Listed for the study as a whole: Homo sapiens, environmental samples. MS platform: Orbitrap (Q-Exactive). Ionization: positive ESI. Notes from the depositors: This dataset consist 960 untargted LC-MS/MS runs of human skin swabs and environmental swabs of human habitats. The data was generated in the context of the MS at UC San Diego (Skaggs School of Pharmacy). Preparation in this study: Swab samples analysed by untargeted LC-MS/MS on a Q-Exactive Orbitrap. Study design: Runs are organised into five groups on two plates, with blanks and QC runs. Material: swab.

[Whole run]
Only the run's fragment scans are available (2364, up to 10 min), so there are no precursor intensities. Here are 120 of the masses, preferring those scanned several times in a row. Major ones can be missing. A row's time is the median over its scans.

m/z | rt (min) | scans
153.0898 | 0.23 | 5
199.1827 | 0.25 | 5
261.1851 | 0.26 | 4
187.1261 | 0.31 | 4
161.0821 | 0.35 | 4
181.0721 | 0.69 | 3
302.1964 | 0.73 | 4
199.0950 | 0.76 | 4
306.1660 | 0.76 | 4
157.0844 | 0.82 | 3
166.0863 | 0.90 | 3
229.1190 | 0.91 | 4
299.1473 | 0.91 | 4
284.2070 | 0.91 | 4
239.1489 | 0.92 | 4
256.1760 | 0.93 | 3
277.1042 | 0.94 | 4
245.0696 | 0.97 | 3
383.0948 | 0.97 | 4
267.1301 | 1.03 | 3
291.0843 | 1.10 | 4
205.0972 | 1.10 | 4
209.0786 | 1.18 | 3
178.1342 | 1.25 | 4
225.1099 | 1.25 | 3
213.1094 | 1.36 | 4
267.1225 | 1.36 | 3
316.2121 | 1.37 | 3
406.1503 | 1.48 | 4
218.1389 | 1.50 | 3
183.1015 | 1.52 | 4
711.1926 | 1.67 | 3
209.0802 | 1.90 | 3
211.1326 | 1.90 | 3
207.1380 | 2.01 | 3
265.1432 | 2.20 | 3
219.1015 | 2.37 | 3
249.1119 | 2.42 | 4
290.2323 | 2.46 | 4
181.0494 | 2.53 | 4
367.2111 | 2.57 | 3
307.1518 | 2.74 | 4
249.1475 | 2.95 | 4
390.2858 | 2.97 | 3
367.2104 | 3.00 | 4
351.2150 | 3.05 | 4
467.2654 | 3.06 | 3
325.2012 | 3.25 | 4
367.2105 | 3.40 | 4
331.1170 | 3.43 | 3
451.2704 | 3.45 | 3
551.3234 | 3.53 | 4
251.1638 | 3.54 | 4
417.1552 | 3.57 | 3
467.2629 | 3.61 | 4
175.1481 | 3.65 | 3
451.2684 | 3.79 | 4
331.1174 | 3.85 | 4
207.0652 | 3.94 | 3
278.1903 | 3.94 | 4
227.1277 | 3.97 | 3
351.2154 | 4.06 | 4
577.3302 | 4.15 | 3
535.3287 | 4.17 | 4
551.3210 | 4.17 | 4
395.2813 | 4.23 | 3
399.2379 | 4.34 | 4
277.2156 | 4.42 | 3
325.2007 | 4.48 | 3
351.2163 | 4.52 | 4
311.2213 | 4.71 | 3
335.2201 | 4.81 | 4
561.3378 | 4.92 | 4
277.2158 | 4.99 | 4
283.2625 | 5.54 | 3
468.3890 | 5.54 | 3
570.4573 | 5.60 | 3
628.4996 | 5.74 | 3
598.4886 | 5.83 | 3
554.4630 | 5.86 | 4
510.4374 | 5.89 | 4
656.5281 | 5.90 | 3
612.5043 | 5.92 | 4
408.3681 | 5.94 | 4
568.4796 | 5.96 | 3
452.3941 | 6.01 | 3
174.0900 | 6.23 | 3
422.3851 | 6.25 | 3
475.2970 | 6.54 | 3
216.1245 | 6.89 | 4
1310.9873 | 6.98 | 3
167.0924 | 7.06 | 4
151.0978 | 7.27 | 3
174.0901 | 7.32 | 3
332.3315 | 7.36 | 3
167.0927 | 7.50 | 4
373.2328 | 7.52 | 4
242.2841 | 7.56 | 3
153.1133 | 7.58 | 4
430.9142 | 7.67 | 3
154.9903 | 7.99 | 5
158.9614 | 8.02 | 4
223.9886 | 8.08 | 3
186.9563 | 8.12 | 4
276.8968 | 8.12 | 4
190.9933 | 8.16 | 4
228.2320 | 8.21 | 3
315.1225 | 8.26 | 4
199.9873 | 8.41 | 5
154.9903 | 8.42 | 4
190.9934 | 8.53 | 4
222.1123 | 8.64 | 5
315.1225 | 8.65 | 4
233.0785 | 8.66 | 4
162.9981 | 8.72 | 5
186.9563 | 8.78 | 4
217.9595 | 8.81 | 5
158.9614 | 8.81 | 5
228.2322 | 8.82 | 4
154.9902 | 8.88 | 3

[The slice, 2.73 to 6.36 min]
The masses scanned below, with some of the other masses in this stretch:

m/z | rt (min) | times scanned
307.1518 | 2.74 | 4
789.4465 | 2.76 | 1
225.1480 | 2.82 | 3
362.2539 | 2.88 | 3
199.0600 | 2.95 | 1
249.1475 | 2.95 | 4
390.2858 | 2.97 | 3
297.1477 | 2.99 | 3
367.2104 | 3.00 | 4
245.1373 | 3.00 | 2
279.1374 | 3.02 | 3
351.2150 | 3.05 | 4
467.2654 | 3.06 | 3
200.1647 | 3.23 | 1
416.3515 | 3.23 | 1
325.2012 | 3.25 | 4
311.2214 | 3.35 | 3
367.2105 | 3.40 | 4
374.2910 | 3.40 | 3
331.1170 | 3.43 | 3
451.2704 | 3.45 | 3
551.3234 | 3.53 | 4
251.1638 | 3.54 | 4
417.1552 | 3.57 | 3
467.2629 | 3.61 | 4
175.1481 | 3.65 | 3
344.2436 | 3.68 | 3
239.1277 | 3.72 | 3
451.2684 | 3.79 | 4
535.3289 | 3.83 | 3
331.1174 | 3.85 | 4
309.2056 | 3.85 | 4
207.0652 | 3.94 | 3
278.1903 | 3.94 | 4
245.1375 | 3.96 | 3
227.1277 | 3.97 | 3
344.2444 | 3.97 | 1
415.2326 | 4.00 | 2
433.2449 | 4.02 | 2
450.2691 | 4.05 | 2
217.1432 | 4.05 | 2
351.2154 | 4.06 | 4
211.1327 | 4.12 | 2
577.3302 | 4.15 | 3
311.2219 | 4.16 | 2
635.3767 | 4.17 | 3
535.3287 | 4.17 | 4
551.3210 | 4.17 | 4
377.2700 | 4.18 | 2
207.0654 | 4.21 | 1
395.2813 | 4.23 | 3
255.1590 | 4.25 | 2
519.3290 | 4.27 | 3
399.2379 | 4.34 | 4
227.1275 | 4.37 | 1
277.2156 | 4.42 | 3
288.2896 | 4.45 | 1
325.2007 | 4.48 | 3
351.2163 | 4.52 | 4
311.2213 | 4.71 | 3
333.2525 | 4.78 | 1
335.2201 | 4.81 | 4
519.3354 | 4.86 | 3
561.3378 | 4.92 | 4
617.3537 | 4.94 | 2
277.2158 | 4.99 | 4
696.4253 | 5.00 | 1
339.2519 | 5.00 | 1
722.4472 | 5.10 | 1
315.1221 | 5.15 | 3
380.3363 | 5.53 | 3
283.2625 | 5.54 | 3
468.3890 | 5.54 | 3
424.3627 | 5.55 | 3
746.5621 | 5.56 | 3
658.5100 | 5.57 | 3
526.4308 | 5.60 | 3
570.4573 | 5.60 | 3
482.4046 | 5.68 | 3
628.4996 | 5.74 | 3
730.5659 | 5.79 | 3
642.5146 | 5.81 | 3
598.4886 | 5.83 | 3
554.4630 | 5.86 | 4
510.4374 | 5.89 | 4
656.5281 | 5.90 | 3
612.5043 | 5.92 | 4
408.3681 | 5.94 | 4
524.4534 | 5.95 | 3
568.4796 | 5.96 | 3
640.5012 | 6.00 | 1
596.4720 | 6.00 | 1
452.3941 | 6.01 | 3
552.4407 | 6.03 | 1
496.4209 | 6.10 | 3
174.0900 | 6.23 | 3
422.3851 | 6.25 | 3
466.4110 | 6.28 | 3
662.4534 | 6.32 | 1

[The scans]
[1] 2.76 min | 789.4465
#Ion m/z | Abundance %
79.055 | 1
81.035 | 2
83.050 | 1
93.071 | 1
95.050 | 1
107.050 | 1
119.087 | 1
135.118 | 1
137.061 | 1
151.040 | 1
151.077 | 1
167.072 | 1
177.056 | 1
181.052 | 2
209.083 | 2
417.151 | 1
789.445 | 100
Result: Best ion formula, uncertain: C34H70NaO18+. This ion alone may not settle the call.

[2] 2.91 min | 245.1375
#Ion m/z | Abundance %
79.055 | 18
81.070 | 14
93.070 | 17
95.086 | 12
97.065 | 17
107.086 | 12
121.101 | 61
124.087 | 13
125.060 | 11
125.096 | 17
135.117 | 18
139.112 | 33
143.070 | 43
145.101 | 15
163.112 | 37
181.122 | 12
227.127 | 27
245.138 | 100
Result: Ion C12H21O5+, likely [M+H]+ of C12H20O5; structure open. Confidence 0.83.
Peak assignments: 79.055 = C6H7+; 81.070 = C6H9+; 93.070 = C7H9+; 95.086 = C7H11+; 97.065 = C6H9O+; 107.086 = C8H11+; 121.101 = C9H13+; 125.060 = C7H9O2+; 135.117 = C10H15+; 139.112 = C9H15O+; 143.070 = C7H11O3+; 145.101 = C11H13+; 163.112 = C11H15O+; 181.122 = C11H17O2+ (loss of CH2O2 + H2O); 227.127 = C12H19O4+ (loss of H2O); 245.138 = C12H21O5+ (precursor)

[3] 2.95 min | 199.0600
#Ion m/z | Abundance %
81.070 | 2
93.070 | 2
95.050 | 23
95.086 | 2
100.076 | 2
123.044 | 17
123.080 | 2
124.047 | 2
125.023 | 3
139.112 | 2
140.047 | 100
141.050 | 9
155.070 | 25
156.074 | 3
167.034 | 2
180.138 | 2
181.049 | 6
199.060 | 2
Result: C9H10O5, seen as [M+H]+. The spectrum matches Syringic acid, COc1cc(C(=O)O)cc(OC)c1O (MSI level 2). Class: Benzenoids / Benzene and substituted derivatives.
Peak assignments: 95.050 = C6H7O+; 123.044 = C7H7O2+ (loss of C2H4O3); 125.023 = C6H5O3+ (loss of C3H6O2); 140.047 = C7H8O3+•; 155.070 = C8H11O3+ (loss of CO2); 167.034 = C8H7O4+ (loss of CH4O); 181.049 = C9H9O4+ (loss of H2O); 199.060 = C9H11O5+ (precursor)

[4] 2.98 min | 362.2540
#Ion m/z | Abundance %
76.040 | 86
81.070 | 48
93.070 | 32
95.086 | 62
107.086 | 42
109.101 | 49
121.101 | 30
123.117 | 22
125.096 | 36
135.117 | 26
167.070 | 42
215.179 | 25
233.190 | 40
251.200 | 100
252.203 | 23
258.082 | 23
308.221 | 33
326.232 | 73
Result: Ion C18H36NO6+, likely [M+H]+ of C18H35NO6; structure open. Confidence 0.95. Likely class: Carboxylic acids and derivatives.
Peak assignments: 76.040 = C2H6NO2+; 81.070 = C6H9+; 93.070 = C7H9+; 95.086 = C7H11+; 107.086 = C8H11+; 109.101 = C8H13+; 121.101 = C9H13+; 123.117 = C9H15+; 135.117 = C10H15+; 167.070 = C9H11O3+; 215.179 = C16H23+; 233.190 = C16H25O+; 251.200 = C16H27O2+; 308.221 = C18H30NO3+ (loss of 3 H2O); 326.232 = C18H32NO4+ (loss of 2 H2O)
Possible structures for C18H35NO6 [M+H]+ (probability): O=C(O)CNC(=O)CCCCCCCC(O)C(O)CCCCCCO (in silico) (0.16); none of these (0.84)

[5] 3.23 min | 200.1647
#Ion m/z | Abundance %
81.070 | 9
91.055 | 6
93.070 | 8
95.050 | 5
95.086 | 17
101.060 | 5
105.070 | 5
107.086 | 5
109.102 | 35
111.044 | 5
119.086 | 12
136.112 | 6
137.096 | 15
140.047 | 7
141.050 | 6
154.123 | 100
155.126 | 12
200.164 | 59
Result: Ion C11H22NO2+, likely [M+H]+ of C11H21NO2; structure open. Confidence 0.78.
Peak assignments: 81.070 = C6H9+; 91.055 = C7H7+; 93.070 = C7H9+; 95.050 = C6H7O+; 95.086 = C7H11+; 101.060 = C5H9O2+ (loss of C6H13N); 105.070 = C8H9+; 107.086 = C8H11+; 109.102 = C8H13+ (loss of C3H9NO2); 119.086 = C9H11+; 136.112 = C9H14N+; 137.096 = C9H13O+; 154.123 = C9H16NO+ (loss of C2H6O); 200.164 = C11H22NO2+ (precursor)

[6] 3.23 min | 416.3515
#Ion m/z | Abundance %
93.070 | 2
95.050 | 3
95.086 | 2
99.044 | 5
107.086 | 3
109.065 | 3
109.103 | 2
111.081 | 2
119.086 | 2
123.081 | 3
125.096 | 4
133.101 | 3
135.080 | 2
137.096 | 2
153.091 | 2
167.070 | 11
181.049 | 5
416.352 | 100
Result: Low-mass fragments fit 133.101 C10H13+, 119.086 C9H11+, 111.081 C7H11O+, 109.065 C7H9O+, 107.086 C8H11+, 99.044 C5H7O2+, 95.086 C7H11+, 95.050 C6H7O+, 93.070 C7H9+. No confident formula. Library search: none.

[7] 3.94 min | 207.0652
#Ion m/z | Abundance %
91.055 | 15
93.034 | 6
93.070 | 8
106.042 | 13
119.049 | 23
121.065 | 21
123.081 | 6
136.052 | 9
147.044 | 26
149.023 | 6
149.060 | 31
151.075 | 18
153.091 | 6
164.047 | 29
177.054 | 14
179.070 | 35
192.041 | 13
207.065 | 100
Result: Composition C11H11O4+; not identified further. Confidence 1.00.
Peak assignments: 91.055 = C7H7+; 93.034 = C6H5O+; 93.070 = C7H9+; 106.042 = C7H6O+•; 119.049 = C8H7O+ (loss of C3H4O3); 121.065 = C8H9O+ (loss of C3H2O3); 136.052 = C8H8O2+•; 147.044 = C9H7O2+ (loss of C2H4O2); 149.023 = C8H5O3+ (loss of C3H6O); 149.060 = C9H9O2+ (loss of C2H2O2); 151.075 = C9H11O2+ (loss of C2O2); 164.047 = C9H8O3+•; 177.054 = C10H9O3+ (loss of CH2O); 179.070 = C10H11O3+ (loss of CO); 192.041 = C10H8O4+•; 207.065 = C11H11O4+ (precursor)
Possible structures (probability): 4-(hydroxymethyl)-5,7-dimethoxy-3H-2-benzofuran-1-one, COc1cc(OC)c2c(c1CO)COC2=O as [M+H-H2O]+ (0.07); 5,7-dimethoxy-1-benzofuran-2-carbaldehyde, COc1cc(OC)c2oc(C=O)cc2c1 as [M+H]+ (0.04); none of these (0.89)

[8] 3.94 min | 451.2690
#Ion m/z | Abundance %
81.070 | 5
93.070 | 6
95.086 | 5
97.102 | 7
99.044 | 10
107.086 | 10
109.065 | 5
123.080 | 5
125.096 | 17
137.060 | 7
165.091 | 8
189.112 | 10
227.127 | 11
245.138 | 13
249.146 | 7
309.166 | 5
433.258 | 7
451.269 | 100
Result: Formula only (level 4): ion C25H39O7+; adduct uncertain.
Peak assignments: 81.070 = C6H9+; 93.070 = C7H9+; 95.086 = C7H11+; 97.102 = C7H13+; 99.044 = C5H7O2+; 107.086 = C8H11+; 109.065 = C7H9O+; 137.060 = C8H9O2+; 165.091 = C10H13O2+; 189.112 = C9H17O4+; 227.127 = C12H19O4+; 245.138 = C12H21O5+; 433.258 = C25H37O6+ (loss of H2O); 451.269 = C25H39O7+ (precursor)

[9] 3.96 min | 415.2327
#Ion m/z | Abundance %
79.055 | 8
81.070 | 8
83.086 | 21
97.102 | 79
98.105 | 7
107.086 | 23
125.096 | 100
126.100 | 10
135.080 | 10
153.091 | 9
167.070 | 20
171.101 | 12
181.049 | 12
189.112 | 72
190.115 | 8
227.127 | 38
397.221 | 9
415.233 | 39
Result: Composition C21H35O8+; not identified further. Confidence 0.94.
Peak assignments: 79.055 = C6H7+; 81.070 = C6H9+; 83.086 = C6H11+; 97.102 = C7H13+; 107.086 = C8H11+; 153.091 = C9H13O2+; 167.070 = C9H11O3+; 171.101 = C9H15O3+; 181.049 = C9H9O4+; 189.112 = C9H17O4+; 227.127 = C12H19O4+; 397.221 = C21H33O7+ (loss of H2O); 415.233 = C21H35O8+ (precursor)

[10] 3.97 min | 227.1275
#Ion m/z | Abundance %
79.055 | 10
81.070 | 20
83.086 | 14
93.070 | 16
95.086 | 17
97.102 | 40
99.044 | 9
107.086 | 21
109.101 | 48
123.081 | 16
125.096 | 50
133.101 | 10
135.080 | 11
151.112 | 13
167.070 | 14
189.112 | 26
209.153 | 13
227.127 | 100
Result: Composition C12H19O4+; not identified further. May be an in-source fragment. Confidence 0.99.
Peak assignments: 79.055 = C6H7+; 81.070 = C6H9+; 83.086 = C6H11+; 93.070 = C7H9+; 95.086 = C7H11+; 97.102 = C7H13+; 99.044 = C5H7O2+; 107.086 = C8H11+; 109.101 = C8H13+; 133.101 = C10H13+ (loss of C2H6O4); 151.112 = C10H15O+ (loss of C2H4O3); 167.070 = C9H11O3+ (loss of C3H8O); 189.112 = C9H17O4+ (loss of C3H2); 227.127 = C12H19O4+ (precursor)

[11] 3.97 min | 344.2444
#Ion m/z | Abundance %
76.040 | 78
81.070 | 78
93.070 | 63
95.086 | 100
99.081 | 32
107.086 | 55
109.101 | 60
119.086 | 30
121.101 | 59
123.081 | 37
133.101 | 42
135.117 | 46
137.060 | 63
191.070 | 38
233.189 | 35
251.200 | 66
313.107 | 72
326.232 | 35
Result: Ion C18H34NO5+, likely [M+H]+ of C18H33NO5; structure open. Confidence 0.96. Likely class: Carboxylic acids and derivatives.
Peak assignments: 76.040 = C2H6NO2+; 81.070 = C6H9+; 93.070 = C7H9+; 95.086 = C7H11+; 99.081 = C6H11O+; 107.086 = C8H11+; 109.101 = C8H13+; 119.086 = C9H11+; 121.101 = C9H13+; 133.101 = C10H13+; 135.117 = C10H15+; 137.060 = C8H9O2+; 233.189 = C16H25O+; 251.200 = C16H27O2+ (loss of C2H7NO3); 326.232 = C18H32NO4+ (loss of H2O)
Possible structures for C18H33NO5 [M+H]+ (probability): O=C(O)CNC(=O)CCCCCCCCC(=O)CCCCCCO (in silico) (0.09); 16-(carboxymethylamino)-16-oxohexadecanoic acid, O=C(O)CCCCCCCCCCCCCCC(=O)NCC(=O)O (in silico) (0.03); none of these (0.88)

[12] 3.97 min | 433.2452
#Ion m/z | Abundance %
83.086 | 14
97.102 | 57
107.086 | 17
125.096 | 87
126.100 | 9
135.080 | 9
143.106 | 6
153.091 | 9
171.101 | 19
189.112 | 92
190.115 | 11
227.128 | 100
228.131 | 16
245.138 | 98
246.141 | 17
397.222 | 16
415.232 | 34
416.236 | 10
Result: Best ion formula, uncertain: C21H37O9+.
Peak assignments: 83.086 = C6H11+; 97.102 = C7H13+; 107.086 = C8H11+; 143.106 = C8H15O2+; 153.091 = C9H13O2+; 171.101 = C9H15O3+; 189.112 = C9H17O4+; 227.128 = C12H19O4+; 245.138 = C12H21O5+; 397.222 = C21H33O7+ (loss of 2 H2O); 415.232 = C21H35O8+ (loss of H2O)

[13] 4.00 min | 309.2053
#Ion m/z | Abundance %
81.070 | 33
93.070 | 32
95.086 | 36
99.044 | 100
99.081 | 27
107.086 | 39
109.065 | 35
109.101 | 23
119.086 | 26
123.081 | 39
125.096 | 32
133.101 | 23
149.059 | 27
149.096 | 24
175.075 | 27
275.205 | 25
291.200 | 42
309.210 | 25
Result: Composition C18H29O4+; not identified further. Confidence 1.00.
Peak assignments: 81.070 = C6H9+; 93.070 = C7H9+; 95.086 = C7H11+; 99.044 = C5H7O2+; 99.081 = C6H11O+; 107.086 = C8H11+; 109.065 = C7H9O+; 109.101 = C8H13+; 119.086 = C9H11+; 133.101 = C10H13+; 149.059 = C9H9O2+; 149.096 = C10H13O+; 309.210 = C18H29O4+ (precursor)

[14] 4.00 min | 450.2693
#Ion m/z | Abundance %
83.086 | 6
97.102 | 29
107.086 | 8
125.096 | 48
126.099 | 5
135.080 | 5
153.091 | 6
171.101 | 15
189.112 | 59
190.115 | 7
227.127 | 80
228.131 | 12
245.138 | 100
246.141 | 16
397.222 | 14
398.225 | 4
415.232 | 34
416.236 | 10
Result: Best ion formula, uncertain: C21H40NO9+.
Peak assignments: 83.086 = C6H11+; 97.102 = C7H13+; 107.086 = C8H11+; 153.091 = C9H13O2+; 171.101 = C9H15O3+; 189.112 = C9H17O4+; 227.127 = C12H19O4+; 245.138 = C12H21O5+; 397.222 = C21H33O7+ (loss of 2 H2O + NH3); 415.232 = C21H35O8+ (loss of H2O + NH3)

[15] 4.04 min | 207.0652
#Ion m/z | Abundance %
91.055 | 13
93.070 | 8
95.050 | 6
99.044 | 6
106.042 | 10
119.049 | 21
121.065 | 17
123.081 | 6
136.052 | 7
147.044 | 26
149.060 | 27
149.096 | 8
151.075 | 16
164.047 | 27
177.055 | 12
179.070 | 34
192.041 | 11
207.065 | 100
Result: Composition C11H11O4+; not identified further. Confidence 1.00.
Peak assignments: 91.055 = C7H7+; 93.070 = C7H9+; 95.050 = C6H7O+; 99.044 = C5H7O2+; 106.042 = C7H6O+•; 119.049 = C8H7O+ (loss of C3H4O3); 121.065 = C8H9O+ (loss of C3H2O3); 136.052 = C8H8O2+•; 147.044 = C9H7O2+ (loss of C2H4O2); 149.060 = C9H9O2+ (loss of C2H2O2); 151.075 = C9H11O2+ (loss of C2O2); 164.047 = C9H8O3+•; 177.055 = C10H9O3+ (loss of CH2O); 179.070 = C10H11O3+ (loss of CO); 192.041 = C10H8O4+•; 207.065 = C11H11O4+ (precursor)

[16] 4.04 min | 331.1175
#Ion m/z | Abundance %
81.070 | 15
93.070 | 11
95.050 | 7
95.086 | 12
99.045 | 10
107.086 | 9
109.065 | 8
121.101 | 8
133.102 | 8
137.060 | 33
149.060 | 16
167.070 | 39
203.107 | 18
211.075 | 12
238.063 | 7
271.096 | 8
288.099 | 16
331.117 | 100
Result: Ion C18H19O6+, likely [M+H]+ of C18H18O6; structure open. Confidence 0.80.
Peak assignments: 81.070 = C6H9+; 93.070 = C7H9+; 95.050 = C6H7O+; 95.086 = C7H11+; 99.045 = C5H7O2+; 107.086 = C8H11+; 109.065 = C7H9O+; 121.101 = C9H13+; 133.102 = C10H13+; 137.060 = C8H9O2+; 149.060 = C9H9O2+; 167.070 = C9H11O3+; 203.107 = C13H15O2+; 211.075 = C14H11O2+; 238.063 = C15H10O3+•; 271.096 = C16H15O4+ (loss of C2H4O2); 288.099 = C16H16O5+•; 331.117 = C18H19O6+ (precursor)

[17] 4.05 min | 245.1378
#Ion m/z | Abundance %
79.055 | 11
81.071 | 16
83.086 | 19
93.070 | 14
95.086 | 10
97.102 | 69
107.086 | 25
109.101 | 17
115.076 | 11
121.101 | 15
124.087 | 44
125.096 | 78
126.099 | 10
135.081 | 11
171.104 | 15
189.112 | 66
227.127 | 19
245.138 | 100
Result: Best ion formula, uncertain: C12H21O5+. Confidence 0.67.
Peak assignments: 79.055 = C6H7+; 81.071 = C6H9+; 83.086 = C6H11+; 93.070 = C7H9+; 95.086 = C7H11+; 97.102 = C7H13+; 107.086 = C8H11+; 109.101 = C8H13+; 115.076 = C6H11O2+; 121.101 = C9H13+; 189.112 = C9H17O4+ (loss of C3H4O); 227.127 = C12H19O4+ (loss of H2O); 245.138 = C12H21O5+ (precursor)

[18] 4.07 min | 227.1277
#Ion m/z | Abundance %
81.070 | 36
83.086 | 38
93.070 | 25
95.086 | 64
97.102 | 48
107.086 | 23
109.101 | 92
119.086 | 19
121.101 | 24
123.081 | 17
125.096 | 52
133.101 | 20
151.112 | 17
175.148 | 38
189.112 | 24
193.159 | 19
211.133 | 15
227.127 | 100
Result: Composition C12H19O4+; not identified further. May be an in-source fragment. Confidence 0.99.
Peak assignments: 81.070 = C6H9+; 83.086 = C6H11+; 93.070 = C7H9+; 95.086 = C7H11+; 97.102 = C7H13+; 107.086 = C8H11+; 109.101 = C8H13+; 119.086 = C9H11+; 121.101 = C9H13+; 133.101 = C10H13+ (loss of C2H6O4); 151.112 = C10H15O+ (loss of C2H4O3); 189.112 = C9H17O4+ (loss of C3H2); 227.127 = C12H19O4+ (precursor)

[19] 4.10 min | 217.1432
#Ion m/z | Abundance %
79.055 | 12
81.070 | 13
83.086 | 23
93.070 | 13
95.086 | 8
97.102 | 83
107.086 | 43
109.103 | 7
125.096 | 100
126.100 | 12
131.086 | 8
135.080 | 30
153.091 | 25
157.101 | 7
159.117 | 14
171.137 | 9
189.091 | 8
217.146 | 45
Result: Composition C11H21O4+; not identified further. Confidence 1.00.
Peak assignments: 79.055 = C6H7+; 81.070 = C6H9+; 83.086 = C6H11+; 93.070 = C7H9+; 95.086 = C7H11+; 97.102 = C7H13+; 107.086 = C8H11+; 131.086 = C10H11+; 153.091 = C9H13O2+; 171.137 = C10H19O2+ (loss of CH2O2)

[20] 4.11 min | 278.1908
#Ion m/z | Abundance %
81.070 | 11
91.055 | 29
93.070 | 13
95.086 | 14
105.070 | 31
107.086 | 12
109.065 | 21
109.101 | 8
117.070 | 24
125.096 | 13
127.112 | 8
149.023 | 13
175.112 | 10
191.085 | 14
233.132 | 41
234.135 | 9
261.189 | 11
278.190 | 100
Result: Composition C20H24N+; not identified further. Confidence 0.97. Likely class: Dibenzocycloheptenes.
Peak assignments: 81.070 = C6H9+; 91.055 = C7H7+; 93.070 = C7H9+; 95.086 = C7H11+; 105.070 = C8H9+; 107.086 = C8H11+; 109.101 = C8H13+; 117.070 = C9H9+; 191.085 = C15H11+ (loss of C5H13N); 233.132 = C18H17+ (loss of C2H7N); 278.190 = C20H24N+ (precursor)

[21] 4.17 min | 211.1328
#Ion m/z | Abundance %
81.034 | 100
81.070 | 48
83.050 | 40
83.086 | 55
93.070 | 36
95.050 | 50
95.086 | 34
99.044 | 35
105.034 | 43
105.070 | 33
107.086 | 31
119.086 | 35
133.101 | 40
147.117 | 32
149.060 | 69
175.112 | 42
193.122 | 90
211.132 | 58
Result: Composition C12H19O3+; not identified further. Confidence 1.00.
Peak assignments: 81.034 = C5H5O+; 81.070 = C6H9+; 83.050 = C5H7O+; 83.086 = C6H11+; 93.070 = C7H9+; 95.050 = C6H7O+; 95.086 = C7H11+; 99.044 = C5H7O2+; 105.034 = C7H5O+; 105.070 = C8H9+; 107.086 = C8H11+; 119.086 = C9H11+ (loss of C3H8O3); 133.101 = C10H13+ (loss of C2H6O3); 147.117 = C11H15+ (loss of CH2O2 + H2O); 149.060 = C9H9O2+; 175.112 = C12H15O+ (loss of 2 H2O); 193.122 = C12H17O2+ (loss of H2O); 211.132 = C12H19O3+ (precursor)

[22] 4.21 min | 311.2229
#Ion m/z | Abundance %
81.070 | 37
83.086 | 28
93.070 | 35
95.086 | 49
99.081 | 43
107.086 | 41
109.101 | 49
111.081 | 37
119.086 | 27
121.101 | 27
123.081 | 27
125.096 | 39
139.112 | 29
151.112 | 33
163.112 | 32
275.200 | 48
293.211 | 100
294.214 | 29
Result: Composition C18H31O4+; not identified further. Confidence 1.00.
Peak assignments: 81.070 = C6H9+; 83.086 = C6H11+; 93.070 = C7H9+; 95.086 = C7H11+; 99.081 = C6H11O+; 107.086 = C8H11+; 109.101 = C8H13+; 111.081 = C7H11O+; 119.086 = C9H11+; 121.101 = C9H13+; 139.112 = C9H15O+; 151.112 = C10H15O+; 163.112 = C11H15O+; 275.200 = C18H27O2+ (loss of 2 H2O); 293.211 = C18H29O3+ (loss of H2O)

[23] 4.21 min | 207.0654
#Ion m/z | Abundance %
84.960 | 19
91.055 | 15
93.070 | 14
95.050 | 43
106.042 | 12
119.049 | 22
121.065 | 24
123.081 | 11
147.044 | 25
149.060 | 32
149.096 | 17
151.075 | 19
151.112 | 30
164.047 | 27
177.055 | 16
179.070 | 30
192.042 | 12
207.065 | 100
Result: Composition C11H11O4+; not identified further. Confidence 1.00.
Peak assignments: 91.055 = C7H7+; 93.070 = C7H9+; 95.050 = C6H7O+; 106.042 = C7H6O+•; 119.049 = C8H7O+ (loss of C3H4O3); 121.065 = C8H9O+ (loss of C3H2O3); 147.044 = C9H7O2+ (loss of C2H4O2); 149.060 = C9H9O2+ (loss of C2H2O2); 151.075 = C9H11O2+ (loss of C2O2); 164.047 = C9H8O3+•; 177.055 = C10H9O3+ (loss of CH2O); 179.070 = C10H11O3+ (loss of CO); 192.042 = C10H8O4+•; 207.065 = C11H11O4+ (precursor)
Possible structures (probability): 4-(hydroxymethyl)-5,7-dimethoxy-3H-2-benzofuran-1-one, COc1cc(OC)c2c(c1CO)COC2=O as [M+H-H2O]+ (0.07); 5,7-dimethoxy-1-benzofuran-2-carbaldehyde, COc1cc(OC)c2oc(C=O)cc2c1 as [M+H]+ (0.04); none of these (0.89)

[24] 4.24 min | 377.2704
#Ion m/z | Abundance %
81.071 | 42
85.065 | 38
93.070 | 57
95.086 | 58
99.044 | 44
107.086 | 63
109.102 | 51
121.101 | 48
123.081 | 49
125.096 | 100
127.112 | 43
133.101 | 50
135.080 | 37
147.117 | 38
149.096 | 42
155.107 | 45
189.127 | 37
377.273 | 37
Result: Precursor ion composition C23H37O4+; no structure assigned.
Peak assignments: 81.071 = C6H9+; 85.065 = C5H9O+; 93.070 = C7H9+; 95.086 = C7H11+; 99.044 = C5H7O2+; 107.086 = C8H11+; 109.102 = C8H13+; 121.101 = C9H13+; 127.112 = C8H15O+; 133.101 = C10H13+; 147.117 = C11H15+; 149.096 = C10H13O+; 155.107 = C9H15O2+; 189.127 = C13H17O+; 377.273 = C23H37O4+ (precursor)

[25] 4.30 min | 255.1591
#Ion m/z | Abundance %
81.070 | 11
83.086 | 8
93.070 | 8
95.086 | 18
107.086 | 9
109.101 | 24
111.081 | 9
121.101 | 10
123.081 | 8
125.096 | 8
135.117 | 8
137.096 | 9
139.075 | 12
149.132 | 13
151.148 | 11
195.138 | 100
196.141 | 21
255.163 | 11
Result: Composition C14H23O4+; not identified further. Confidence 0.98.
Peak assignments: 81.070 = C6H9+; 83.086 = C6H11+; 93.070 = C7H9+; 95.086 = C7H11+; 107.086 = C8H11+; 109.101 = C8H13+; 111.081 = C7H11O+; 121.101 = C9H13+; 135.117 = C10H15+; 137.096 = C9H13O+; 139.075 = C8H11O2+; 149.132 = C11H17+; 151.148 = C11H19+; 195.138 = C12H19O2+ (loss of C2H4O2)

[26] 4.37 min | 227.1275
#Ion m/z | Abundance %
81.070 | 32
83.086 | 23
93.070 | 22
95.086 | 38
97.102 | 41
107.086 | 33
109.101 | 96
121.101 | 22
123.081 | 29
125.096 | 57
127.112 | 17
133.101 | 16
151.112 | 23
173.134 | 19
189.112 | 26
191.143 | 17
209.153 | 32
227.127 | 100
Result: Composition C12H19O4+; not identified further. Confidence 0.99.
Peak assignments: 81.070 = C6H9+; 83.086 = C6H11+; 93.070 = C7H9+; 95.086 = C7H11+; 97.102 = C7H13+; 107.086 = C8H11+; 109.101 = C8H13+; 121.101 = C9H13+; 127.112 = C8H15O+; 133.101 = C10H13+ (loss of C2H6O4); 151.112 = C10H15O+ (loss of C2H4O3); 189.112 = C9H17O4+ (loss of C3H2); 227.127 = C12H19O4+ (precursor)

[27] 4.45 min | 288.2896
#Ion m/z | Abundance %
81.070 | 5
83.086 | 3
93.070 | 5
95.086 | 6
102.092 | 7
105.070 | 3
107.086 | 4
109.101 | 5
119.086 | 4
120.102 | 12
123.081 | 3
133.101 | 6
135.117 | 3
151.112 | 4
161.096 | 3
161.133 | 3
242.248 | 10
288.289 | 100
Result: Composition C17H38NO2+; not identified further.

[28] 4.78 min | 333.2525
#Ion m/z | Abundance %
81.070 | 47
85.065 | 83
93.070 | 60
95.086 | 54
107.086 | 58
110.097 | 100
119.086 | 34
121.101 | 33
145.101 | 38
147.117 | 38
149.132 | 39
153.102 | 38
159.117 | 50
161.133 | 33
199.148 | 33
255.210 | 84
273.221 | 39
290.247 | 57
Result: Neutral losses: HNCO to 290.247. Low-mass fragments fit 161.133 C12H17+, 159.117 C12H15+, 149.132 C11H17+, 147.117 C11H15+, 145.101 C11H13+, 121.101 C9H13+, 119.086 C9H11+, 110.097 C7H12N+, 107.086 C8H11+, 95.086 C7H11+, 93.070 C7H9+, 85.065 C5H9O+, 81.070 C6H9+. Ranked ion formulas (unconfirmed): C20H33N2O2+, score 0.35. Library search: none.

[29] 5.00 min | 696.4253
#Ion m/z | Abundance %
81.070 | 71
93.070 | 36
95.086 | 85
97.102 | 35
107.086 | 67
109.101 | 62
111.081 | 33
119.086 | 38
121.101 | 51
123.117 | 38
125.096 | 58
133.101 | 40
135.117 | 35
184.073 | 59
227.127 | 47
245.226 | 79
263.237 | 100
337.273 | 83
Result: Low-mass fragments fit 135.117 C10H15+, 133.101 C10H13+, 123.117 C9H15+, 121.101 C9H13+, 119.086 C9H11+, 111.081 C7H11O+, 109.101 C8H13+, 107.086 C8H11+, 97.102 C7H13+, 95.086 C7H11+, 93.070 C7H9+, 81.070 C6H9+. Ranked ion formulas (unconfirmed): C44H58NO6+, score 0.25; C37H63NO9P+, score 0.15. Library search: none.

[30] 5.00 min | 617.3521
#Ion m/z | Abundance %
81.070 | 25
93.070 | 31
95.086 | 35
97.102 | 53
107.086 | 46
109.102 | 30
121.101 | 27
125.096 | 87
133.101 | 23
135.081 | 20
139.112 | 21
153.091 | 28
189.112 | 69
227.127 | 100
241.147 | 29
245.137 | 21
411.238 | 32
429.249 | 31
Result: Best ion formula, uncertain: C31H53O12+. This ion alone may not settle the call. Confidence 0.80.
Peak assignments: 81.070 = C6H9+; 93.070 = C7H9+; 95.086 = C7H11+; 97.102 = C7H13+; 107.086 = C8H11+; 109.102 = C8H13+; 121.101 = C9H13+; 133.101 = C10H13+; 139.112 = C9H15O+; 153.091 = C9H13O2+; 189.112 = C9H17O4+; 227.127 = C12H19O4+; 245.137 = C12H21O5+; 411.238 = C22H35O7+; 429.249 = C22H37O8+

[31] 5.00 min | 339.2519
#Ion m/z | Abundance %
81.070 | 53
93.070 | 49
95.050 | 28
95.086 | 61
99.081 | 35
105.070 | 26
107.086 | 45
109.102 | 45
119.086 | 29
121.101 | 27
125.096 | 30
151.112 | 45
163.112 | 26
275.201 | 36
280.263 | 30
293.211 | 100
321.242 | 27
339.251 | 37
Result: Tentatively the lipid FA 18:3;O2 ethyl ester (C20H34O4, [M+H]+). Confidence 0.51.
Peak assignments: 81.070 = C6H9+; 93.070 = C7H9+; 95.050 = C6H7O+; 95.086 = C7H11+; 99.081 = C6H11O+; 105.070 = C8H9+; 107.086 = C8H11+; 109.102 = C8H13+; 119.086 = C9H11+; 121.101 = C9H13+; 151.112 = C10H15O+; 163.112 = C11H15O+; 275.201 = C18H27O2+; 293.211 = C18H29O3+ (loss of C2H6O); 321.242 = C20H33O3+ (loss of H2O); 339.251 = C20H35O4+ (precursor)

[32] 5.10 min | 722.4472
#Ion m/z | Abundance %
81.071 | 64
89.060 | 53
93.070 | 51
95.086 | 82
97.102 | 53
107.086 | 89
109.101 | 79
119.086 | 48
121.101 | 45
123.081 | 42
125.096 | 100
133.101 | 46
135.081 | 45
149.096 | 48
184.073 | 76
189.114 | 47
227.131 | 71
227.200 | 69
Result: Ranked ion formulas (unconfirmed): C39H64NO11+, score 0.54. If C39H64NO11+: fragments: 227.200 C14H27O2+, 149.096 C10H13O+, 133.101 C10H13+, 121.101 C9H13+, 119.086 C9H11+, 109.101 C8H13+, 107.086 C8H11+, 97.102 C7H13+, 95.086 C7H11+, 93.070 C7H9+, 81.071 C6H9+. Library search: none.

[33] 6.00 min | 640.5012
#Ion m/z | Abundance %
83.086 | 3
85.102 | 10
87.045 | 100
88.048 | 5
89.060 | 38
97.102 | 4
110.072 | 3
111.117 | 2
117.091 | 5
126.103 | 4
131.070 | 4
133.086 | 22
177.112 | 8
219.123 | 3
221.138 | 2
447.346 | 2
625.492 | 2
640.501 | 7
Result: Tentatively CCCCCCCCCCCCCCCC(=O)OCCOCCOCCOCCOCCOCCOCCOCCOC or a related isomer (C33H66O10, [M+NH4]+). A better scan would help confirm this. Confidence 0.54.
Peak assignments: 85.102 = C6H13+; 87.045 = C4H7O2+; 89.060 = C4H9O2+; 97.102 = C7H13+; 117.091 = C6H13O2+; 133.086 = C6H13O3+; 177.112 = C8H17O4+; 640.501 = C33H70NO10+ (precursor)

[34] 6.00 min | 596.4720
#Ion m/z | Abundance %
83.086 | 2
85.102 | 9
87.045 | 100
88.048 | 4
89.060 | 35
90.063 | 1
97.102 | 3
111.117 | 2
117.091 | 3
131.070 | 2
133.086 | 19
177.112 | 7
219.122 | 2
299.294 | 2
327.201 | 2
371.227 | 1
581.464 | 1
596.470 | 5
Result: Ion C31H66NO9+, likely [M+NH4]+ of C31H62O9; structure open. Confidence 0.85. Likely class: Carboxylic acids and derivatives.
Peak assignments: 85.102 = C6H13+; 87.045 = C4H7O2+; 596.470 = C31H66NO9+ (precursor)
Possible structures for C31H62O9 [M+NH4]+ (probability): CCCCCCCCCCCCCCCOCCOCCOCCOCCOCCOCCOCCOC(C)=O (0.09); CCCCCCCCCCCCCCCOCCOCCOCCOCCOCCOCCOCCC(=O)OC (0.05); none of these (0.86)

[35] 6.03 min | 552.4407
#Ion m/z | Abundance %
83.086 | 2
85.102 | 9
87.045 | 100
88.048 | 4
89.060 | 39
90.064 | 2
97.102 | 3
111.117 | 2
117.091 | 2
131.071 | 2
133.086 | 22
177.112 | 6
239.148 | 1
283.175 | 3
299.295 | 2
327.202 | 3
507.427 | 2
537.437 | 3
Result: Low-mass fragments fit 133.086 C6H13O3+, 89.060 C4H9O2+, 87.045 C4H7O2+, 85.102 C6H13+. No confident formula. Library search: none.

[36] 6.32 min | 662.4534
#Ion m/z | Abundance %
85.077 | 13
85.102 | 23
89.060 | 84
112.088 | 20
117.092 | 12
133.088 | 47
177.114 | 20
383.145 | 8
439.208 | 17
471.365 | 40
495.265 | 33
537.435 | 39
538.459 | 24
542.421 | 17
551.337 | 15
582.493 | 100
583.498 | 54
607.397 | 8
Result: Low-mass fragments fit 89.060 C4H9O2+. No confident formula. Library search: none.

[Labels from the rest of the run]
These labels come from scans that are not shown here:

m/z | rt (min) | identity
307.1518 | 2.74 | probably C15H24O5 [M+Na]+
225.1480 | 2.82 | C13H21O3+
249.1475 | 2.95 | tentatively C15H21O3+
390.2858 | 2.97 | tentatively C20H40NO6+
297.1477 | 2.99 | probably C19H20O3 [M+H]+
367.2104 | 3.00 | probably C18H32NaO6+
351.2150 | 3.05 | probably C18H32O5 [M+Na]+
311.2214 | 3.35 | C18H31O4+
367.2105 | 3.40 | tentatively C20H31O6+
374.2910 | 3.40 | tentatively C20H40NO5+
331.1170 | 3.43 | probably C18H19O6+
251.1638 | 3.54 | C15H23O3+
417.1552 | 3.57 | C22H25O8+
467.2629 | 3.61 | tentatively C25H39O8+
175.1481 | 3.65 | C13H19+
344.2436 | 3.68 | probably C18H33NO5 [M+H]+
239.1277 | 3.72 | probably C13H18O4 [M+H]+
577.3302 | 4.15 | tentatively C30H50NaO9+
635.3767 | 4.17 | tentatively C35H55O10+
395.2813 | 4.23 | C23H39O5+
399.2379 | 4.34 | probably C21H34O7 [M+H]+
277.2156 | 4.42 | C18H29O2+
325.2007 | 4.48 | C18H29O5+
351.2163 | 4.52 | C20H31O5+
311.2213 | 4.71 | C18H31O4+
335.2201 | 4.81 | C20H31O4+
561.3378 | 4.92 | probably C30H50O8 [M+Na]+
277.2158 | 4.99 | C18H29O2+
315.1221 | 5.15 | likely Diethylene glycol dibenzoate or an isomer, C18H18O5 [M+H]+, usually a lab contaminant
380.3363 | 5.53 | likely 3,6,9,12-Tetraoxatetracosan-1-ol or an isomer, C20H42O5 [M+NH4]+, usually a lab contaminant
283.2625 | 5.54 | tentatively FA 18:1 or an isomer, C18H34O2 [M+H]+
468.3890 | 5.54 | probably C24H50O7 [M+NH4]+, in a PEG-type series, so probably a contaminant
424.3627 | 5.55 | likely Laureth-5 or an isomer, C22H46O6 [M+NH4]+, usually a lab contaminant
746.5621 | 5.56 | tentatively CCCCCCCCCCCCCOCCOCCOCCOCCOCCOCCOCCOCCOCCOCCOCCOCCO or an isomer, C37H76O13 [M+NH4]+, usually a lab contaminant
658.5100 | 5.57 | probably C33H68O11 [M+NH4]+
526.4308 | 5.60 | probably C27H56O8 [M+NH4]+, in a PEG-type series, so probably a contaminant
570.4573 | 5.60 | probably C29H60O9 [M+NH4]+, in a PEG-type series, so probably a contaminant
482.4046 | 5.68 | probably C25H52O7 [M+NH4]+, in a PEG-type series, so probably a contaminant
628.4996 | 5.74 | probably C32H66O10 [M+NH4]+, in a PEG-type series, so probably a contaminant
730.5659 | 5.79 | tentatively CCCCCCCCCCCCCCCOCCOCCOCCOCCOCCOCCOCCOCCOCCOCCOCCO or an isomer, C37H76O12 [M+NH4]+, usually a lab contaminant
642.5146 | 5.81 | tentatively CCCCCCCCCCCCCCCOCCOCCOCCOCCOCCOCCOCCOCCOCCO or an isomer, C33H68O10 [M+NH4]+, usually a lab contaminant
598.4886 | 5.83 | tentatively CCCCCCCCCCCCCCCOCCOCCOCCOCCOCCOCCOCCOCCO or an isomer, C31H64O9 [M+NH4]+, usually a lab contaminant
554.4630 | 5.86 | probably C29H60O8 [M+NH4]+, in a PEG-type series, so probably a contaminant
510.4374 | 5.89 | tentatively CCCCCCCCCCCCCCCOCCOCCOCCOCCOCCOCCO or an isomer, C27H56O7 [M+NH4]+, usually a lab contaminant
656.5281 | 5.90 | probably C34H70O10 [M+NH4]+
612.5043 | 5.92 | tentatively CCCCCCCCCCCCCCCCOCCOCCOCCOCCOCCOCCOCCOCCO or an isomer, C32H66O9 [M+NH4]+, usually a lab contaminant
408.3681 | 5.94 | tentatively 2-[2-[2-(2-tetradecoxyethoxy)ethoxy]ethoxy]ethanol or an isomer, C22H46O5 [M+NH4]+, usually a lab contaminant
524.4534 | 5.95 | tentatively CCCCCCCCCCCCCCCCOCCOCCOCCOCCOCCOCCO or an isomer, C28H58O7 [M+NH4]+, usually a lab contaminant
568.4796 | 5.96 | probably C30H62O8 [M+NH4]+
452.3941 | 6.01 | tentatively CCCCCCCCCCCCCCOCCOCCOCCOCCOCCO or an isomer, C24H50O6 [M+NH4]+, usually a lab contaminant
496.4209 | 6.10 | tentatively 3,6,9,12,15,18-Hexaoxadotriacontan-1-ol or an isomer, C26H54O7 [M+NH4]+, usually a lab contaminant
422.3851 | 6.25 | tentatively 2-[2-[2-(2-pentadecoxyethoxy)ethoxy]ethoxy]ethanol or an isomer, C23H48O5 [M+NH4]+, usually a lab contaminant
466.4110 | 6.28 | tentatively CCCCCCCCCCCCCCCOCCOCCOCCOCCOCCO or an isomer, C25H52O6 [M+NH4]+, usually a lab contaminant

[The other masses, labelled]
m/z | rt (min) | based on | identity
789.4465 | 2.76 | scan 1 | tentatively C34H70NaO18+
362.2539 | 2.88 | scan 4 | probably C18H35NO6 [M+H]+
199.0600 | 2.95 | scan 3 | putatively Syringic acid, C9H10O5 [M+H]+
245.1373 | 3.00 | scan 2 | probably C12H20O5 [M+H]+
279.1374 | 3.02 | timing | probably [M+H-H2O]+ of the molecule that gives 297.1477 (C19H20O3)
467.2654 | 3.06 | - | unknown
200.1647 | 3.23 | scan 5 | probably C11H21NO2 [M+H]+
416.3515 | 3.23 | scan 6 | unknown
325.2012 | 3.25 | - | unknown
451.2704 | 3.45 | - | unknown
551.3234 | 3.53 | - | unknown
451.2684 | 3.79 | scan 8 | C25H39O7+
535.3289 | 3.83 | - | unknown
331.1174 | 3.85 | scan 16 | probably C18H18O6 [M+H]+
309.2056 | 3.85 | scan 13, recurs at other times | C18H29O4+ (perhaps background, or a peak's tail)
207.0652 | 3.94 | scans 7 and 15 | C11H11O4+
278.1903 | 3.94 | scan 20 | C20H24N+
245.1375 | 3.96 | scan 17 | tentatively C12H21O5+
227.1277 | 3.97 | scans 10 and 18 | C12H19O4+
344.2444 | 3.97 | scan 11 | probably C18H33NO5 [M+H]+
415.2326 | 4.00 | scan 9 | C21H35O8+
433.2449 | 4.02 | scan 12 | tentatively C21H37O9+
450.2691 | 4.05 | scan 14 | tentatively C21H40NO9+
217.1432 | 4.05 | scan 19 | C11H21O4+
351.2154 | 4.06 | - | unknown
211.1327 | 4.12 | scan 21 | C12H19O3+
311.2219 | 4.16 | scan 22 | C18H31O4+
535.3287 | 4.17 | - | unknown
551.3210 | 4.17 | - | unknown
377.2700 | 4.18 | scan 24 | C23H37O4+
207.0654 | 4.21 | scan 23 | C11H11O4+
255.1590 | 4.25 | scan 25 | C14H23O4+
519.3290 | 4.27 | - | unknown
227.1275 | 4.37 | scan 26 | C12H19O4+
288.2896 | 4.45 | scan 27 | probably C17H38NO2+
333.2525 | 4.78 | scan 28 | unknown
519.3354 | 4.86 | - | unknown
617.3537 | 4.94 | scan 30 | tentatively C31H53O12+
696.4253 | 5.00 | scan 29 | unknown
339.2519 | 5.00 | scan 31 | tentatively FA 18:3;O2 ethyl ester, C20H34O4 [M+H]+
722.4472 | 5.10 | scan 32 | unknown
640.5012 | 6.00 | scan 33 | tentatively CCCCCCCCCCCCCCCC(=O)OCCOCCOCCOCCOCCOCCOCCOCCOC or an isomer, C33H66O10 [M+NH4]+, usually a lab contaminant
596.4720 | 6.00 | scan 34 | probably C31H62O9 [M+NH4]+
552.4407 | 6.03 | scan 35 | unknown
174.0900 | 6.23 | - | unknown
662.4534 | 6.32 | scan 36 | unknown

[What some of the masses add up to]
- At 2.99 min, 2 masses probably come from one molecule, C19H20O3: 297.1477 [M+H]+ and 279.1374 [M+H-H2O]+.